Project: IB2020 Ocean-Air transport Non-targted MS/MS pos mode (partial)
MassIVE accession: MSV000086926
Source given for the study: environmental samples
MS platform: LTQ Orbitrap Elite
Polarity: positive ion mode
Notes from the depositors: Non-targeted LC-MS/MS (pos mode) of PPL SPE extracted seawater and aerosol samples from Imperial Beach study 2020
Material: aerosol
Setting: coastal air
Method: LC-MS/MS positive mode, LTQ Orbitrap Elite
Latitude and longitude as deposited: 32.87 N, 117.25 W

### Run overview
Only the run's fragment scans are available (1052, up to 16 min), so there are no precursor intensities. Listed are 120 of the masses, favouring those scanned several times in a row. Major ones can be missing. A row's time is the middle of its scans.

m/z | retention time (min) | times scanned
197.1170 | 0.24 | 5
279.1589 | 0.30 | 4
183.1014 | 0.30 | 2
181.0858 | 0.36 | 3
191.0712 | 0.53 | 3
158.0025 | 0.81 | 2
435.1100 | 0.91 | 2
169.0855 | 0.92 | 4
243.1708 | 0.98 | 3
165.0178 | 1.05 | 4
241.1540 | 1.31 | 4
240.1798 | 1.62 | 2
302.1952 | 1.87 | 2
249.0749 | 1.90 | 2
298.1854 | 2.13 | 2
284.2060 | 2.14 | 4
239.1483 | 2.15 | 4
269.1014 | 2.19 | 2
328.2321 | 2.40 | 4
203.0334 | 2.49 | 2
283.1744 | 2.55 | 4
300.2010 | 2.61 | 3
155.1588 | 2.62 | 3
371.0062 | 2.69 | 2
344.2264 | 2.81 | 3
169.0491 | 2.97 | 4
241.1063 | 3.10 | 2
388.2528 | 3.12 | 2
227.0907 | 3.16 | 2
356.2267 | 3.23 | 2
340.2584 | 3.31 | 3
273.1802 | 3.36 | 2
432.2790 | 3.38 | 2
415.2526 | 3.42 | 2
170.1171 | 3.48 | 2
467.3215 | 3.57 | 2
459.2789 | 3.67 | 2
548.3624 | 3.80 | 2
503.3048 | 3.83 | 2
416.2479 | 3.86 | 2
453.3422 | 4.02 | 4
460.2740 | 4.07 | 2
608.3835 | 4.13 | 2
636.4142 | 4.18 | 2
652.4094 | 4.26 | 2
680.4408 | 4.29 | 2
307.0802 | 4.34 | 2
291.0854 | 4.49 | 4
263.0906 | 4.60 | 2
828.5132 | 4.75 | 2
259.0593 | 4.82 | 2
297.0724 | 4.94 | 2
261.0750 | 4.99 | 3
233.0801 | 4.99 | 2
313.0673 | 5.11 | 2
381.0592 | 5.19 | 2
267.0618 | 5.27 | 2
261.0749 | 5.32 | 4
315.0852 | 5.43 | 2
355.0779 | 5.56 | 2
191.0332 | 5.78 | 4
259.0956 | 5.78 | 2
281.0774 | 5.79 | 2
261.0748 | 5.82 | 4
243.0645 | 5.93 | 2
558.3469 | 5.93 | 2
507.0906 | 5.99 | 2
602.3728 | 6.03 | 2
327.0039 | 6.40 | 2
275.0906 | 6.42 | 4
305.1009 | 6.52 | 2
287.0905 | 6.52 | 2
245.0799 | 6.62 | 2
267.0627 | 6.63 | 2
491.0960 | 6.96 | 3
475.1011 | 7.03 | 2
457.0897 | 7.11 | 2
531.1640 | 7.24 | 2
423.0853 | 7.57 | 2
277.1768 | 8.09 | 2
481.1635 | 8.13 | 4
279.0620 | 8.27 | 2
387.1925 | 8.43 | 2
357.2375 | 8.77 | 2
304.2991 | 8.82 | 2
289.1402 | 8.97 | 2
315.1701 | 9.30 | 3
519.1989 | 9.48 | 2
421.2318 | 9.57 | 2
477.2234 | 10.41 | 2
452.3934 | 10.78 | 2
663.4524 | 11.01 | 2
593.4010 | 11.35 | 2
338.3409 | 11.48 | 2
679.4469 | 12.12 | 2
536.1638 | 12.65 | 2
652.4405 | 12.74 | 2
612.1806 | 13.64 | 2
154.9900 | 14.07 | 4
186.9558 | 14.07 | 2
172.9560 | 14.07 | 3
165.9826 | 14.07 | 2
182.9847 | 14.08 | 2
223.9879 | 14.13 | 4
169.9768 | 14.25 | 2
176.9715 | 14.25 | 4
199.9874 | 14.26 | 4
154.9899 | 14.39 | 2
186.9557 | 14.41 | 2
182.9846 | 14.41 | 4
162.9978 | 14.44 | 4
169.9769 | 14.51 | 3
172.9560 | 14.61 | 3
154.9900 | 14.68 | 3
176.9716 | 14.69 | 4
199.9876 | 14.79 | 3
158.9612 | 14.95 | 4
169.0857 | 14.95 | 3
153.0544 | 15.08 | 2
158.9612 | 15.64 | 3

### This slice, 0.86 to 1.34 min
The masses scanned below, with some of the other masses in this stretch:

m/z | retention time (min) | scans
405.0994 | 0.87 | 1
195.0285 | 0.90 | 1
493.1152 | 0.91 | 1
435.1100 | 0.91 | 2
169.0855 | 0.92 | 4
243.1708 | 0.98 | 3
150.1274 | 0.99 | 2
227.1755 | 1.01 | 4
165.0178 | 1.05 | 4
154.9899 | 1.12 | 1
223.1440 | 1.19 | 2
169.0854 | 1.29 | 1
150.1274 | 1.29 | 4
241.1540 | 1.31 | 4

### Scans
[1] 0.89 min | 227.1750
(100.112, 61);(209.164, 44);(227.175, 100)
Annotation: The ion is C12H23N2O2+. (p = 1.00).
Assigned peaks: 227.175: precursor | 209.164: C12H21N2O+ | 100.112: C6H14N+

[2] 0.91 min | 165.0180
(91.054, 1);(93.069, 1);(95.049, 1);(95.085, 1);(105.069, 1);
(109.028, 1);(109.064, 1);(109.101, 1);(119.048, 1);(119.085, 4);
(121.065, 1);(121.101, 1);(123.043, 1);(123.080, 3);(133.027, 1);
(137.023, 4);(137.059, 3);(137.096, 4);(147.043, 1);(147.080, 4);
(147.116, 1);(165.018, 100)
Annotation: Mass differences fit CO to 137.023. Fragments with one fitting formula: 109.028 C6H5O2+.

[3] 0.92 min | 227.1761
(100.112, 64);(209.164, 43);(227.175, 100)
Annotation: Mass differences fit H2O to 209.164. Fragments with one fitting formula: 100.112 C6H14N+.

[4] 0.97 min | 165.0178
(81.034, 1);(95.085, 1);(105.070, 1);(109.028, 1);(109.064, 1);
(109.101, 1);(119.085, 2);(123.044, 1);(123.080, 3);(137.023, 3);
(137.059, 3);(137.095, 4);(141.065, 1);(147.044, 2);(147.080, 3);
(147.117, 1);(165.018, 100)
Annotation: Mass differences fit CO to 137.023. Fragments with one fitting formula: 109.028 C6H5O2+.

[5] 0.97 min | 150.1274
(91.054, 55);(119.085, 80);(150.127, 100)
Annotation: The ion is C10H16N+. (p = 1.00). Class: Benzene and substituted derivatives.
Assigned peaks: 150.127: precursor | 119.085: C9H11+ | 91.054: C7H7+

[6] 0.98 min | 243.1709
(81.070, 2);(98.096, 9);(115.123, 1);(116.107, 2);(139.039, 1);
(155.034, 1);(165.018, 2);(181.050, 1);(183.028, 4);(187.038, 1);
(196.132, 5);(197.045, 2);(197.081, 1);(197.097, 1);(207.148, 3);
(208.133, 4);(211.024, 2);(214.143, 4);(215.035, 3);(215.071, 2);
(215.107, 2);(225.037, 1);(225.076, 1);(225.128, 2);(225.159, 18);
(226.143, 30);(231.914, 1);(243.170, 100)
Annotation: Mass differences fit NH3 to 226.143, H2O to 225.159, H2O + NH3 to 208.133. Fragments with one fitting formula: 98.096 C6H12N+, 81.070 C6H9+.

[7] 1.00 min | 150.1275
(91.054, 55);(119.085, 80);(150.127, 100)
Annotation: The ion is C10H16N+. (p = 1.00).
Assigned peaks: 150.127: precursor | 119.085: C9H11+ | 91.054: C7H7+

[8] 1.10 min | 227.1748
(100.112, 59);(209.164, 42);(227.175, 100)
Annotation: The ion is C12H23N2O2+. (p = 1.00).
Assigned peaks: 227.175: precursor | 209.164: C12H21N2O+ | 100.112: C6H14N+

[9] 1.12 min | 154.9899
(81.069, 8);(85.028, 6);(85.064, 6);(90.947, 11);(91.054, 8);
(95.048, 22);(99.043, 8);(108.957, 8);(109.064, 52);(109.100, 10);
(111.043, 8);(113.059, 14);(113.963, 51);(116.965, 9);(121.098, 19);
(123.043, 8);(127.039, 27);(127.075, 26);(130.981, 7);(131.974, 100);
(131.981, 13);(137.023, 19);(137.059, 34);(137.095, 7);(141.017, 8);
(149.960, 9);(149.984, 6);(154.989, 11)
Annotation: Reads as iron adduct ion (FeC4H7N2O+). (p = 0.95)

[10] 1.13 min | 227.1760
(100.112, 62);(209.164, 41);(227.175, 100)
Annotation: Mass differences fit H2O to 209.164. Fragments with one fitting formula: 100.112 C6H14N+.

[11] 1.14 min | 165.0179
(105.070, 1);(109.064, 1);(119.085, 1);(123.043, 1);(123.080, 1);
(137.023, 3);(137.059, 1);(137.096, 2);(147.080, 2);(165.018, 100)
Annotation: Mass differences fit CO to 137.023.

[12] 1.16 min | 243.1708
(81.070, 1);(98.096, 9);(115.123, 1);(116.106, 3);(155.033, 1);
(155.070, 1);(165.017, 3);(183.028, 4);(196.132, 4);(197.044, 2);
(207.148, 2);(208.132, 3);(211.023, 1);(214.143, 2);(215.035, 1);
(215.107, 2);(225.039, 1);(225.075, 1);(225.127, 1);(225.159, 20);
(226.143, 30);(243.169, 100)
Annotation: The ion is C12H23N2O3+. (p = 0.99).
Assigned peaks: 243.169: precursor | 226.143: C12H20NO3+ | 225.159: C12H21N2O2+ | 214.143: C11H20NO3+ | 208.132: C12H18NO2+ | 207.148: C12H19N2O+ | 196.132: C11H18NO2+ | 155.070: C8H11O3+ | 116.106: C6H14NO+ | 115.123: C6H15N2+ | 98.096: C6H12N+ | 81.070: C6H9+

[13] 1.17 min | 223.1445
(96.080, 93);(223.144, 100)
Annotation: The ion is C12H19N2O2+. (p = 0.98).
Assigned peaks: 223.144: precursor | 96.080: C6H10N+

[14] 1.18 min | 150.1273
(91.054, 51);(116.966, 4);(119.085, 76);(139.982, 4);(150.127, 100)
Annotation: The ion is C10H16N+. (p = 1.00). Class: Benzene and substituted derivatives.
Assigned peaks: 150.127: precursor | 119.085: C9H11+ | 91.054: C7H7+

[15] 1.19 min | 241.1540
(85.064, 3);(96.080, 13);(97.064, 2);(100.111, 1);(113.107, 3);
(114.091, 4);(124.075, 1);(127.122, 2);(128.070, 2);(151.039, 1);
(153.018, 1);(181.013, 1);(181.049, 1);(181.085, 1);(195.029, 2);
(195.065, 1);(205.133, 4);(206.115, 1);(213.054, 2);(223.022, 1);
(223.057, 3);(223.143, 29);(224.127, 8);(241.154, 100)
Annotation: C12H21N2O3+; most likely C12H20N2O3 as [M+H]+. No structure assigned. (p = 0.81).
Assigned peaks: 241.154: precursor | 224.127: C12H18NO3+ | 223.143: C12H19N2O2+ | 205.133: C12H17N2O+ | 181.085: C10H13O3+ | 128.070: C6H10NO2+ | 127.122: C7H15N2+ | 124.075: C7H10NO+ | 114.091: C6H12NO+ | 113.107: C6H13N2+ | 97.064: C6H9O+ | 96.080: C6H10N+ | 85.064: C5H9O+

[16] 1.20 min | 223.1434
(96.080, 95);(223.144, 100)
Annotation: The ion is C12H19N2O2+. (p = 0.98).
Assigned peaks: 223.144: precursor | 96.080: C6H10N+

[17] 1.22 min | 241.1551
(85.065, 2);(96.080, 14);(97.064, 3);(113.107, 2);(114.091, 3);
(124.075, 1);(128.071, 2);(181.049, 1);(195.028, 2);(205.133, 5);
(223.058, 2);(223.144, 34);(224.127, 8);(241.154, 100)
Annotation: The ion is C12H21N2O3+. (p = 1.00).
Assigned peaks: 241.154: precursor | 224.127: C12H18NO3+ | 223.144: C12H19N2O2+ | 205.133: C12H17N2O+ | 128.071: C6H10NO2+ | 114.091: C6H12NO+ | 113.107: C6H13N2+ | 97.064: C6H9O+ | 96.080: C6H10N+ | 85.065: C5H9O+

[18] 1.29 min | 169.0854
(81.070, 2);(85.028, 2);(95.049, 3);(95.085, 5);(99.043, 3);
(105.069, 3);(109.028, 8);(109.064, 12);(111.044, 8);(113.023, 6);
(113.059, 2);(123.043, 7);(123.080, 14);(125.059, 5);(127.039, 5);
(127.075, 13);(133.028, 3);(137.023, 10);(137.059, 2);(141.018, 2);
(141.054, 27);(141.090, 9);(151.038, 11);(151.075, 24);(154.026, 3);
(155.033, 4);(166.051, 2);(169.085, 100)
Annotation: C9H13O3+; most likely C9H12O3 as [M+H]+. No structure assigned. (p = 0.89).
Assigned peaks: 169.085: precursor | 151.075: C9H11O2+ | 141.090: C8H13O2+ | 141.054: C7H9O3+ | 137.059: C8H9O2+ | 127.075: C7H11O2+ | 127.039: C6H7O3+ | 125.059: C7H9O2+ | 123.080: C8H11O+ | 123.043: C7H7O2+ | 113.059: C6H9O2+ | 113.023: C5H5O3+ | 111.044: C6H7O2+ | 109.064: C7H9O+ | 109.028: C6H5O2+ | 105.069: C8H9+ | 99.043: C5H7O2+ | 95.085: C7H11+ | 95.049: C6H7O+ | 85.028: C4H5O2+ | 81.070: C6H9+

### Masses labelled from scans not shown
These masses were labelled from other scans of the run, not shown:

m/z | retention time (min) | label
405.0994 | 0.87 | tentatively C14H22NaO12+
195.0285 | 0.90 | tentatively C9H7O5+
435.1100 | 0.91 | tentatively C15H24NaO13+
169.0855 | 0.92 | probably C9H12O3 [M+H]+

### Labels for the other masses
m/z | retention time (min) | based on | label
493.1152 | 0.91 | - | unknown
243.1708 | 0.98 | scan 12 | C12H23N2O3+
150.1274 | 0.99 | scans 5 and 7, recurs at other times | C10H16N+ (perhaps background, or a peak's tail)
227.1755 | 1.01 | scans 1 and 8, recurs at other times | C12H23N2O2+ (perhaps background, or a peak's tail)
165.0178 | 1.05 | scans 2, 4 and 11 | unknown
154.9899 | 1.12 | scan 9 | probably an iron adduct ion
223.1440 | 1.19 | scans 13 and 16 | C12H19N2O2+
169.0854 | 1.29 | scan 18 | probably C9H12O3 [M+H]+
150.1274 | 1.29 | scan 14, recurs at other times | C10H16N+ (perhaps background, or a peak's tail)
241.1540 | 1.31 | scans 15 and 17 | probably C12H20N2O3 [M+H]+